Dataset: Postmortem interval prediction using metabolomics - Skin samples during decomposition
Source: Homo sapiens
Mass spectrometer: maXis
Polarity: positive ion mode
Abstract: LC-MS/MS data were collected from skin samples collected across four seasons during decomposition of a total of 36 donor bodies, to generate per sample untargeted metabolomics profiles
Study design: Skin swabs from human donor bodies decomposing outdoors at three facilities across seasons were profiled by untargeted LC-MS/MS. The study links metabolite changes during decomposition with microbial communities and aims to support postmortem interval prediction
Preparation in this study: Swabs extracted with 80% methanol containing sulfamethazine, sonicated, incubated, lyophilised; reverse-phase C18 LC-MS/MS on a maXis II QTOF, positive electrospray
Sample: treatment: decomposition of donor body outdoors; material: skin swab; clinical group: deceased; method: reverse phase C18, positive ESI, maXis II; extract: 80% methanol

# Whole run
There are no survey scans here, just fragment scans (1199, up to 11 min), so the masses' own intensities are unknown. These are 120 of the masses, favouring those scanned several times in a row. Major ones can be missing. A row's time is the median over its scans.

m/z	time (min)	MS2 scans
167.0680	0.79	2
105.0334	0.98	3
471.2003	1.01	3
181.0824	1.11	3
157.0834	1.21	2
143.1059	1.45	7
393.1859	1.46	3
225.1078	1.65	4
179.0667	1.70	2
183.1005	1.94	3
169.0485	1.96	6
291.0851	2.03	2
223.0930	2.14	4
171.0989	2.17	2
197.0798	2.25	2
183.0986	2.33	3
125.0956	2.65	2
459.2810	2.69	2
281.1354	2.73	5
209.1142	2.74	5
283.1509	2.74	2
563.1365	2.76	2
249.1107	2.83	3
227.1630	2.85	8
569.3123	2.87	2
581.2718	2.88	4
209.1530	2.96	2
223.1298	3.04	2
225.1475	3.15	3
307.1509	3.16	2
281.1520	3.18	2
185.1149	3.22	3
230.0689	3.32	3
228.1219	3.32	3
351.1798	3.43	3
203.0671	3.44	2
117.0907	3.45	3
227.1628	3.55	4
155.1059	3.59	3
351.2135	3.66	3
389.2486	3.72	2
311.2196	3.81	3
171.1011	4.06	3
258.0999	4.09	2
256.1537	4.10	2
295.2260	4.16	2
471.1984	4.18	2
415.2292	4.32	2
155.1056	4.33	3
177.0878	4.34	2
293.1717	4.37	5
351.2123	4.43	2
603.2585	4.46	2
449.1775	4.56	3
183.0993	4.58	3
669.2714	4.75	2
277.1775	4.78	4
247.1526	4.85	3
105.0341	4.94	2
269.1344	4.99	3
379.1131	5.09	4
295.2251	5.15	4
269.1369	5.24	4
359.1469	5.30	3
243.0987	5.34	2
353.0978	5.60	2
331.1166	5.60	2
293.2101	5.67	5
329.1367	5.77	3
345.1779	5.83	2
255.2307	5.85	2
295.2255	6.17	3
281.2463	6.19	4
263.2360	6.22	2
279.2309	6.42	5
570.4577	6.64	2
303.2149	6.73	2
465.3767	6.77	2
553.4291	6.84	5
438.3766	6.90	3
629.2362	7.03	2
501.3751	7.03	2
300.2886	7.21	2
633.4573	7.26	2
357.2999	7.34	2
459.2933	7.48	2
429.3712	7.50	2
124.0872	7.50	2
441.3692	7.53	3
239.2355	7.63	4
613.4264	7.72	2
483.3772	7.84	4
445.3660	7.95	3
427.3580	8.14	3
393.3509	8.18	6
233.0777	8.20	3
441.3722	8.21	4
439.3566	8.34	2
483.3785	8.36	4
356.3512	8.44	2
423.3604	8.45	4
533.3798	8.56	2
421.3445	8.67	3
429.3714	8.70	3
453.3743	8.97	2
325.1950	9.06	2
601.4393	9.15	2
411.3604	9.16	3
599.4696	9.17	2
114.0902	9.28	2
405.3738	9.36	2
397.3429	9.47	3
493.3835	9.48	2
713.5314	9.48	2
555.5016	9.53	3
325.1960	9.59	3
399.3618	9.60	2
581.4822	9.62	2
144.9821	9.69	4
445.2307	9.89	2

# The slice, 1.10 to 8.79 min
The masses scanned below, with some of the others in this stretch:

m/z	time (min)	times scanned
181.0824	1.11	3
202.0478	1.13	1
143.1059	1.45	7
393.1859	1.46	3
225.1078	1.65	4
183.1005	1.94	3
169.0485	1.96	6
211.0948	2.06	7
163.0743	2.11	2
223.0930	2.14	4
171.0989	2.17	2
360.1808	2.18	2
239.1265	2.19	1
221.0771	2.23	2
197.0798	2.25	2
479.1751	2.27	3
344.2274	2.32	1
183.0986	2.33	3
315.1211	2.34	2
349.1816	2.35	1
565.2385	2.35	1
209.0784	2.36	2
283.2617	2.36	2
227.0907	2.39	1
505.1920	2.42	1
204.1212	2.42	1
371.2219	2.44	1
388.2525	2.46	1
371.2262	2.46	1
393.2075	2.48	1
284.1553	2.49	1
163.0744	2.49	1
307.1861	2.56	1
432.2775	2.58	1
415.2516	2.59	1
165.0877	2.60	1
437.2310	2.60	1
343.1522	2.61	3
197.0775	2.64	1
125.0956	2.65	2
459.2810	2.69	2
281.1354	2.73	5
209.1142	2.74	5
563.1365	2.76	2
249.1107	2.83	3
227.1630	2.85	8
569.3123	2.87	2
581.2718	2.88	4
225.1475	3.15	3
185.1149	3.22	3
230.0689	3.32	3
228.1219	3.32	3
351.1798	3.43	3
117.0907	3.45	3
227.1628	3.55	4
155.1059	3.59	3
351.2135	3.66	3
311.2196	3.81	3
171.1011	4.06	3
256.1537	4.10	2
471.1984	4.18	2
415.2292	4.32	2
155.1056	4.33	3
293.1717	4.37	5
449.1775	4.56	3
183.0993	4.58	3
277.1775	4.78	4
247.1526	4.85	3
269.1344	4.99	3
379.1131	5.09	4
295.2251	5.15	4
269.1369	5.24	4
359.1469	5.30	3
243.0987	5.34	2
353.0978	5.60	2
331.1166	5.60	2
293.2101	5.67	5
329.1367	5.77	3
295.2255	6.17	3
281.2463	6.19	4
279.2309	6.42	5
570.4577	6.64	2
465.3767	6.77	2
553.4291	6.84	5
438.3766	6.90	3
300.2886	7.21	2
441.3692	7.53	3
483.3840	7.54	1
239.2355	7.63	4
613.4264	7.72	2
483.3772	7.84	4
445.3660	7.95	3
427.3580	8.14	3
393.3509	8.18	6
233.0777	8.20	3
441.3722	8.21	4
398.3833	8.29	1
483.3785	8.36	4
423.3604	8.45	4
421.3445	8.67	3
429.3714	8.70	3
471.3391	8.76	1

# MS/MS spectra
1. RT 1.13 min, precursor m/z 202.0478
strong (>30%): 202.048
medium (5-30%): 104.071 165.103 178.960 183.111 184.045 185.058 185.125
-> Mass differences fit H3PO4 to 104.071. Small ions: 104.071 C4H10NO2+. No formula scored well. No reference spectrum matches.

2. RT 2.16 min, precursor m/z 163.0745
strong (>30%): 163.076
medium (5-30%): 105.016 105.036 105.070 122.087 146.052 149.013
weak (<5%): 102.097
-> The ion is C10H11O2+. This scan alone may not settle the call.

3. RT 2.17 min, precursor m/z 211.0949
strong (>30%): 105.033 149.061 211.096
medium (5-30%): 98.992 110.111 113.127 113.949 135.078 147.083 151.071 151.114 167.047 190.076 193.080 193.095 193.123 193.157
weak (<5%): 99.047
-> Ion C11H15O4+, likely [M+H]+ of C11H14O4; structure open. This scan alone may not settle the call. Estimated probability 0.82.
Peak formulas, by exact mass:
- 211.096 C11H15O4+ precursor
- 149.061 C9H9O2+ loss of C2H6O2
- 105.033 C7H5O+
Possible structures for C11H14O4 [M+H]+ (probability):
- 0.22 2-(2-Hydroxyethoxy)ethyl benzoate, O=C(OCCOCCO)c1ccccc1
- 0.04 2-(methoxymethoxy)ethyl benzoate, COCOCCOC(=O)c1ccccc1
- 0.74 something else

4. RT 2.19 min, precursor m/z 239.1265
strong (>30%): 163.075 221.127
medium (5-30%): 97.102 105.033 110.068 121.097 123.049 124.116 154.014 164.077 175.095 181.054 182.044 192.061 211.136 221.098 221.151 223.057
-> The ion is C13H19O4+. This scan alone may not settle the call.

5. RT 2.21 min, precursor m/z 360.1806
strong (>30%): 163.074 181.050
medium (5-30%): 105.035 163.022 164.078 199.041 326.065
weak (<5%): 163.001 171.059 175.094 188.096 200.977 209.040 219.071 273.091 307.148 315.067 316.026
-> Ion formula probably C20H26NO5+. Some main peaks are unassigned, so the spectrum may be mixed.

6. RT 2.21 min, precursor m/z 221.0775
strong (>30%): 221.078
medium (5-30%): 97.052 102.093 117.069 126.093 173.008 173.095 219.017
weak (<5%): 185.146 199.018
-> The ion is C10H14NaO4+. This ion alone may not settle the call.

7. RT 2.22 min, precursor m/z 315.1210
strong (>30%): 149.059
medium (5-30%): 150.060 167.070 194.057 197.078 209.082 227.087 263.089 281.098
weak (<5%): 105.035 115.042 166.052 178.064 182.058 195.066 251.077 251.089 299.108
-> [M+H]+ of C18H18O5; a weak lead is Diethylene glycol dibenzoate, O=C(OCCOCCOC(=O)c1ccccc1)c1ccccc1 or something close to it. This scan alone may not settle the call. Estimated probability 0.54.
Peak formulas, by exact mass:
- 263.089 C14H15O5+ loss of C4H4
- 209.082 C11H13O4+
- 195.066 C10H11O4+
- 167.070 C9H11O3+
- 149.059 C9H9O2+
Possible structures for C18H18O5 [M+H]+ (probability):
- 0.27 Diethylene glycol dibenzoate, O=C(OCCOCCOC(=O)c1ccccc1)c1ccccc1
- 0.73 something else

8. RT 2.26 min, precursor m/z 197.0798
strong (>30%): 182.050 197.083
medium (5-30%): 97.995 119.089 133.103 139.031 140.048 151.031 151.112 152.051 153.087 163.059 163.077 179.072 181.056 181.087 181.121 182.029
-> The ion is C10H13O4+. This scan alone may not settle the call.

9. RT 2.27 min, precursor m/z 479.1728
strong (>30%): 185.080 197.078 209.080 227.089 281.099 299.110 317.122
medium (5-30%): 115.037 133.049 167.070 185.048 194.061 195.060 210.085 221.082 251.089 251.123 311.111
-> Likely Kelampayoside A, COc1cc(OC2OC(COC3OCC(O)(CO)C3O)C(O)C(O)C2O)cc(OC)c1OC or a close isomer (C20H30O13, [M+H]+). Estimated probability 0.87. Likely class: Organooxygen compounds.
Peak formulas, by exact mass:
- 317.122 C14H21O8+
- 311.111 C15H19O7+
- 299.110 C14H19O7+
- 251.089 C13H15O5+
- 227.089 C11H15O5+
- 221.082 C12H13O4+
- 209.080 C11H13O4+
- 185.080 C9H13O4+
- 167.070 C9H11O3+
- 133.049 C5H9O4+
- 115.037 C5H7O3+
Possible structures for C20H30O13 [M+H]+ (probability):
- 0.24 Kelampayoside A, COc1cc(OC2OC(COC3OCC(O)(CO)C3O)C(O)C(O)C2O)cc(OC)c1OC
- 0.03 COc1cc(OC2OC(COC3OCC(O)C(O)C3O)C(O)C(O)C2O)cc(OC)c1OC
- 0.73 something else

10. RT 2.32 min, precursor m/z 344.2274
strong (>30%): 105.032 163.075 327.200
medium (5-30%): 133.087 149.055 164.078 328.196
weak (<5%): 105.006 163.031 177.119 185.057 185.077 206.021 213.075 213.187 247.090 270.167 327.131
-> heptaethylene glycol, OCCOCCOCCOCCOCCOCCOCCO; C14H30O8, [M+NH4]+. No standard was run. Estimated probability 0.91.
Peak formulas, by exact mass:
- 328.196 C13H30NO8+ loss of CH4
- 327.200 C14H31O8+ loss of NH3
- 163.075 C10H11O2+
- 133.087 C6H13O3+
- 105.032 C7H5O+
Possible structures for C14H30O8 [M+NH4]+ (probability):
- 0.91 heptaethylene glycol, OCCOCCOCCOCCOCCOCCOCCO
- 0.09 something else

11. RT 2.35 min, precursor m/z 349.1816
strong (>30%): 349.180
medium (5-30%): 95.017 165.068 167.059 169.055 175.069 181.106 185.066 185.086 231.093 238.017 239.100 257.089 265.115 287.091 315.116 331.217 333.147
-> Elutes with scan 10, and together they fit one molecule, C14H30O8, as [M+NH4]+ there and [M+Na]+ here. The ion is then C14H30NaO8+.

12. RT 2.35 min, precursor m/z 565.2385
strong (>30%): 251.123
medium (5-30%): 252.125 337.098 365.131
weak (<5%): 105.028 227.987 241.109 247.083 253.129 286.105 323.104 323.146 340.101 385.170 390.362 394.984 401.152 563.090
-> Ion formula probably C30H38NaO9+. Estimated probability 0.57.
Peak formulas, by exact mass:
- 251.123 C12H20NaO4+

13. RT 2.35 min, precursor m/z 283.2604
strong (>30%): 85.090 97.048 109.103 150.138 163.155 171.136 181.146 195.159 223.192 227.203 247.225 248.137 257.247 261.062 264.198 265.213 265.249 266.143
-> Ion formula probably C18H35O2+. This scan alone may not settle the call. Some main peaks are unassigned, so the spectrum may be mixed.

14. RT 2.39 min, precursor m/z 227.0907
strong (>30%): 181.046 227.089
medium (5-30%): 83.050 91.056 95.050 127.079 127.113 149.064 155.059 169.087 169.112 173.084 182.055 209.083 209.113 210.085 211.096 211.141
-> The ion is C11H15O5+. This scan alone may not settle the call. Some main peaks are unassigned, so the spectrum may be mixed.

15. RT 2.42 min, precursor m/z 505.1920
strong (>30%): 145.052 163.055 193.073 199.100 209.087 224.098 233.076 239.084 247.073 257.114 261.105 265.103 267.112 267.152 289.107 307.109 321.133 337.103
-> Ion formula probably C22H33O13+. This scan alone may not settle the call. Some main peaks are unassigned, so the spectrum may be mixed.

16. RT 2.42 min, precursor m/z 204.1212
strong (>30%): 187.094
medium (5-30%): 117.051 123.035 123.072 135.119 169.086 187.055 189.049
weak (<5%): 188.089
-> The ion is C9H18NO4+. This scan alone may not settle the call.

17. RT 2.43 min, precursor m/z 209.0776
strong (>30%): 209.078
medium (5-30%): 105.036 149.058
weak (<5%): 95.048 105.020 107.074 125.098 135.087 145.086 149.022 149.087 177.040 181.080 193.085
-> Ion formula probably C9H14NaO4+. Estimated probability 0.51.
Peak formulas, by exact mass:
- 209.078 C9H14NaO4+ precursor
- 149.058 C7H10NaO2+ loss of C2H4O2
- 149.022 C6H6NaO3+ loss of C3H8O
- 145.086 C7H13O3+ loss of C2HNaO
- 105.020 C3H5O4+

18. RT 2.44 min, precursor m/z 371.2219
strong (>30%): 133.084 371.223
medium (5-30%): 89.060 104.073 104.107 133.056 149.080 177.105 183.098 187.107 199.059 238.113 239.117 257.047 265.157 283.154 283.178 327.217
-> Small ions: 104.107 C5H14NO+, 89.060 C4H9O2+. No formula scored well. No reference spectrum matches.

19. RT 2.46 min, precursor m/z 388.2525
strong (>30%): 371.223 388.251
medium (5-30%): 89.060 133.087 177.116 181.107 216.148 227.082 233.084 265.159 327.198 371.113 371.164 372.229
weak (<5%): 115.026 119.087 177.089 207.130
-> Ion formula probably C16H38NO9+. This ion alone may not settle the call.

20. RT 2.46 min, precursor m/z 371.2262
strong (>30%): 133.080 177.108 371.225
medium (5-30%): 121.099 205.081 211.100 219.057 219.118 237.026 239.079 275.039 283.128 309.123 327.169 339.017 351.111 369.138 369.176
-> The ion is C16H35O9+. This scan alone may not settle the call. Some main peaks are unassigned, so the spectrum may be mixed.

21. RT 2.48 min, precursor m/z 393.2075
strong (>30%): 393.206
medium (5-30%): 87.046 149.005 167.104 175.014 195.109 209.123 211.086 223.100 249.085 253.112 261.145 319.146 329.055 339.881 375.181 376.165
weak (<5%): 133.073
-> Ion formula probably C16H34NaO9+. This ion alone may not settle the call.

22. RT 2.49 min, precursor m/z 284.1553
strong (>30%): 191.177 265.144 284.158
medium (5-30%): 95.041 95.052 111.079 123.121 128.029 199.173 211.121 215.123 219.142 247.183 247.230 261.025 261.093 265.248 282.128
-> No formula scored well. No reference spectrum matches.

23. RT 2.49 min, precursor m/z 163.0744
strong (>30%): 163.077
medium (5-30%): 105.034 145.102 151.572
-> Ion C10H11O2+, likely [M+H]+ of C10H10O2; structure open. This scan alone may not settle the call. Estimated probability 0.79.
Peak formulas, by exact mass:
- 163.077 C10H11O2+ precursor
- 105.034 C7H5O+ loss of C3H6O
Possible structures for C10H10O2 [M+H]+ (probability):
- 0.24 Benzoylacetone, CC(=O)CC(=O)c1ccccc1
- 0.09 Allyl benzoate, C=CCOC(=O)c1ccccc1
- 0.05 [6-(2-methoxyethenyl)cyclohexa-2,4-dien-1-ylidene]methanone, COC=CC1C=CC=CC1=C=O
- 0.62 something else

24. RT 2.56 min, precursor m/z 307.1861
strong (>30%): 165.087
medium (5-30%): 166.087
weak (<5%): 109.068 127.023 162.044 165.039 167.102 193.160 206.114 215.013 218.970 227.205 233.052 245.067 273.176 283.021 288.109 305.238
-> Ranked ion formulas (unconfirmed): C13H27N2O6+ 0.12. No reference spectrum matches.

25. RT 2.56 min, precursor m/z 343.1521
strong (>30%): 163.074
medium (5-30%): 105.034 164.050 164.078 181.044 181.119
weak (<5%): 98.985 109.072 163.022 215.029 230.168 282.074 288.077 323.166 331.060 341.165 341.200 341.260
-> [M+H]+ of C20H22O5; best candidate, uncertain: Di(propylene glycol) dibenzoate, CC(COCC(C)OC(=O)c1ccccc1)OC(=O)c1ccccc1. Estimated probability 0.63.
Peak formulas, by exact mass:
- 163.074 C10H11O2+
- 105.034 C7H5O+
Possible structures for C20H22O5 [M+H]+ (probability):
- 0.63 Di(propylene glycol) dibenzoate, CC(COCC(C)OC(=O)c1ccccc1)OC(=O)c1ccccc1
- 0.09 2-(2-benzoyloxypropoxy)propyl benzoate, CC(COC(=O)c1ccccc1)OCC(C)OC(=O)c1ccccc1
- 0.06 3-(3-benzoyloxypropoxy)propyl benzoate, O=C(OCCCOCCCOC(=O)c1ccccc1)c1ccccc1
- 0.22 something else

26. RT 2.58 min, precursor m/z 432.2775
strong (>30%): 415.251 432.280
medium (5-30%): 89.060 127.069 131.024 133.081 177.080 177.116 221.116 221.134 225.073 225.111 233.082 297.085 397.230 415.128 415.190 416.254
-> Ion formula probably C18H42NO10+. This ion alone may not settle the call. Estimated probability 0.78.
Peak formulas, by exact mass:
- 432.280 C18H42NO10+ precursor
- 415.251 C18H39O10+ loss of NH3
- 225.111 C12H17O4+
- 221.134 C17H17+
- 221.116 C13H17O3+
- 89.060 C4H9O2+

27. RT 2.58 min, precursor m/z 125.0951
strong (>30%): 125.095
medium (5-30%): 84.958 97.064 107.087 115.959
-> Ion C8H13O+, likely [M+H]+ of C8H12O; structure open. Estimated probability 0.72.
Peak formulas, by exact mass:
- 125.095 C8H13O+ precursor
- 107.087 C8H11+ loss of H2O
- 97.064 C6H9O+ loss of C2H4
Possible structures for C8H12O [M+H]+ (probability):
- 0.05 2,5-bis(ethenyl)oxolane, C=CC1CCC(C=C)O1
- 0.04 2,4,5,6,7,7a-hexahydro-1-benzofuran, C1=C2CCCCC2OC1
- 0.03 6-ethenylcyclohex-2-en-1-ol, C=CC1CCC=CC1O
- 0.88 something else

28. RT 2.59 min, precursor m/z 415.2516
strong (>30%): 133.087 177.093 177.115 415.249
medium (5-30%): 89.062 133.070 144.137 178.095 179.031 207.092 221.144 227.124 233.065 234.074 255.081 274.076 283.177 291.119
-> The ion is C18H39O10+. This scan alone may not settle the call.

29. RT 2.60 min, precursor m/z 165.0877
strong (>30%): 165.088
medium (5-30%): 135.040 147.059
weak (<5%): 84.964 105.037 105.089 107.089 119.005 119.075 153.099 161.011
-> Ion formula probably C8H14NaO2+. This ion alone may not settle the call.

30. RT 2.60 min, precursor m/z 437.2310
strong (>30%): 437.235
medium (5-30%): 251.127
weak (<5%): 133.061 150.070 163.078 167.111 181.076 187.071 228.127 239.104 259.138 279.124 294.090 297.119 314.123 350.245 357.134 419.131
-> Ion formula probably C18H38NaO10+. This ion alone may not settle the call.

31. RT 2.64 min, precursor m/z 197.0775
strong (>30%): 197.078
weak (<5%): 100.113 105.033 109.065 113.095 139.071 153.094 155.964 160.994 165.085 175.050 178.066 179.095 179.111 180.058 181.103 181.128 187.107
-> The ion is C8H14NaO4+. This ion alone may not settle the call.

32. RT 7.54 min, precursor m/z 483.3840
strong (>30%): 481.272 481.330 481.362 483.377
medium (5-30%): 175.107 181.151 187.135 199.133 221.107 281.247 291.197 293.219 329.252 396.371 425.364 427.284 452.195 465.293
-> Ion formula probably C30H52NaO3+. This ion alone may not settle the call.

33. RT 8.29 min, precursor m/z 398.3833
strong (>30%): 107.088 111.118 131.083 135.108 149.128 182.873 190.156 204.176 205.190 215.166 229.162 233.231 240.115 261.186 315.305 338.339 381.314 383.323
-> Small ions: 111.118 C8H15+. No formula scored well. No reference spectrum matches.

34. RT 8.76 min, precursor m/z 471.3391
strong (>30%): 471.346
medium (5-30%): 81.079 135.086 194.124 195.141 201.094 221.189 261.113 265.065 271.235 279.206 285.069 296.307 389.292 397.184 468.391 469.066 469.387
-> No formula scored well. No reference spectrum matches.

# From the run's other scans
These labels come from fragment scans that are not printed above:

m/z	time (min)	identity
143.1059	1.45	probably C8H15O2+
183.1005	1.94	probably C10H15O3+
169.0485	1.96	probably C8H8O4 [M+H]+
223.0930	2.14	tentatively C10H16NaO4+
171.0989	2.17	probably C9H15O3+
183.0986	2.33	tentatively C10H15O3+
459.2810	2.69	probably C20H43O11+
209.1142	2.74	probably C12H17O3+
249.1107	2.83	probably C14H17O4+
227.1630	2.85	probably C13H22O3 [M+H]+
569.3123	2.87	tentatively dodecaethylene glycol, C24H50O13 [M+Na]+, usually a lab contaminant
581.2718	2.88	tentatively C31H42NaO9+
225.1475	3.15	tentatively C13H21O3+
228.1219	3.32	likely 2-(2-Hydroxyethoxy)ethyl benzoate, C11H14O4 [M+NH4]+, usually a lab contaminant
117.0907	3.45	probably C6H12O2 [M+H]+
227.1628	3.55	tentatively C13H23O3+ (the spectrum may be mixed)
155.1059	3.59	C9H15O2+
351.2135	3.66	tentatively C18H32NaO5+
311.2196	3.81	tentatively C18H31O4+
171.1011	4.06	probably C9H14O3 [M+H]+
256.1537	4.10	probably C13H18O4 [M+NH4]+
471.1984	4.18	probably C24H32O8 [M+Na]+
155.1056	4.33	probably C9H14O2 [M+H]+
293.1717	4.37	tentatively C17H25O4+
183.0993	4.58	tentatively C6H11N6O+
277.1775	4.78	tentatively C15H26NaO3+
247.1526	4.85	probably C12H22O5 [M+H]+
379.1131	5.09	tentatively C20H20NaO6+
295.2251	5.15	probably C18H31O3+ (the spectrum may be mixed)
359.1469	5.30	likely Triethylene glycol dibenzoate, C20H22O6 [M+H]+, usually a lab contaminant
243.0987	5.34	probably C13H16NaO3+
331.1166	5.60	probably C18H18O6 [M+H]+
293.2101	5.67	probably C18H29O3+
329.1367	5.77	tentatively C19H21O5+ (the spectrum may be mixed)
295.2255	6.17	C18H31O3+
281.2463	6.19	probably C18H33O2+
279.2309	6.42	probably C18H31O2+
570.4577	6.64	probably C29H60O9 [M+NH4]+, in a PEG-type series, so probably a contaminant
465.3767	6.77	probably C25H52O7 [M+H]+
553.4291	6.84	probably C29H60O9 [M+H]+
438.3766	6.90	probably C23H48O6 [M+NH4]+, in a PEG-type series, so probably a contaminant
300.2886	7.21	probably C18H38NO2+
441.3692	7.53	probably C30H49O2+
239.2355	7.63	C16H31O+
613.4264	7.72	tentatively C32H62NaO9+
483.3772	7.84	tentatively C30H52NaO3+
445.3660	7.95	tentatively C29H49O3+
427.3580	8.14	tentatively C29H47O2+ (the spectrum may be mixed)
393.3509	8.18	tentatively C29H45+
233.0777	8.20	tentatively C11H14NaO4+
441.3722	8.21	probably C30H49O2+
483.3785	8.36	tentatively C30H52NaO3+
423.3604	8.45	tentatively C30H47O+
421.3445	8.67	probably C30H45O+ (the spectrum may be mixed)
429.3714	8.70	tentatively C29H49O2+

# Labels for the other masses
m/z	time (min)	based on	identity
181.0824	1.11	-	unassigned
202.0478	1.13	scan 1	unassigned
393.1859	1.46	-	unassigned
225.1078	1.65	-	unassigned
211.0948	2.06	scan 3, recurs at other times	probably C11H14O4 [M+H]+ (perhaps background, or a peak's tail)
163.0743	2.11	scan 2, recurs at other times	probably C10H11O2+ (perhaps background, or a peak's tail)
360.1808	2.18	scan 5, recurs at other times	tentatively C20H26NO5+ (the spectrum may be mixed) (perhaps background, or a peak's tail)
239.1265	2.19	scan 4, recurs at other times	probably C13H19O4+ (perhaps background, or a peak's tail)
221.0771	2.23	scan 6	probably C10H14NaO4+
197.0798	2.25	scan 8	probably C10H13O4+
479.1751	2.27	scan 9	likely Kelampayoside A or an isomer, C20H30O13 [M+H]+
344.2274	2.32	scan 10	heptaethylene glycol, C14H30O8 [M+NH4]+, usually a lab contaminant
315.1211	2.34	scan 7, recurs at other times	tentatively Diethylene glycol dibenzoate or an isomer, C18H18O5 [M+H]+, usually a lab contaminant (perhaps background, or a peak's tail)
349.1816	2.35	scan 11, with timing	probably [M+Na]+ of the molecule that gives 344.2274 (heptaethylene glycol), usually a lab contaminant
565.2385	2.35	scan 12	tentatively C30H38NaO9+
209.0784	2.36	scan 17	tentatively C9H14NaO4+
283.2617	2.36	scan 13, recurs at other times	tentatively C18H35O2+ (the spectrum may be mixed) (perhaps background, or a peak's tail)
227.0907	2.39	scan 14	probably C11H15O5+ (the spectrum may be mixed)
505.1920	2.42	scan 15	tentatively C22H33O13+ (the spectrum may be mixed)
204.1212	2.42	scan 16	probably C9H18NO4+
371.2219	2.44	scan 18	unassigned
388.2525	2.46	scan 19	tentatively C16H38NO9+
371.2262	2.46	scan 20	probably C16H35O9+ (the spectrum may be mixed)
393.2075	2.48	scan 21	tentatively C16H34NaO9+
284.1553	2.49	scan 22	unassigned
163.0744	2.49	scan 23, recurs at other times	probably C10H10O2 [M+H]+ (perhaps background, or a peak's tail)
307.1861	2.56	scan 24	unassigned
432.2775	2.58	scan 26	tentatively C18H42NO10+
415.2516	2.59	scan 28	probably C18H39O10+
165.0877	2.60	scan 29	tentatively C8H14NaO2+
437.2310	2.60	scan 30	tentatively C18H38NaO10+
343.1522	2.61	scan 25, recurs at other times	tentatively Di(propylene glycol) dibenzoate, C20H22O5 [M+H]+, usually a lab contaminant (perhaps background, or a peak's tail)
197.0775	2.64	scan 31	probably C8H14NaO4+
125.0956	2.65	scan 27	probably C8H12O [M+H]+
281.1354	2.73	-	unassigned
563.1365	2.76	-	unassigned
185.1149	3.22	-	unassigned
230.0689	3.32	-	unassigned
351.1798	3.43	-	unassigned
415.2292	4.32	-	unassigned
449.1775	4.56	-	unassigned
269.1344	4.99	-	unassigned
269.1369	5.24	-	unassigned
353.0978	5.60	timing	probably [M+Na]+ of the molecule that gives 331.1166 (C18H18O6)
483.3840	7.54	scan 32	tentatively C30H52NaO3+
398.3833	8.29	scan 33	unassigned
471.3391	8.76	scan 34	unassigned

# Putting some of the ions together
- At 2.32 min, 2 masses probably come from one molecule, heptaethylene glycol (C14H30O8), usually a lab contaminant: 344.2274 [M+NH4]+ and 349.1816 [M+Na]+.
- At 5.60 min, 2 masses probably come from one molecule, C18H18O6: 331.1166 [M+H]+ and 353.0978 [M+Na]+.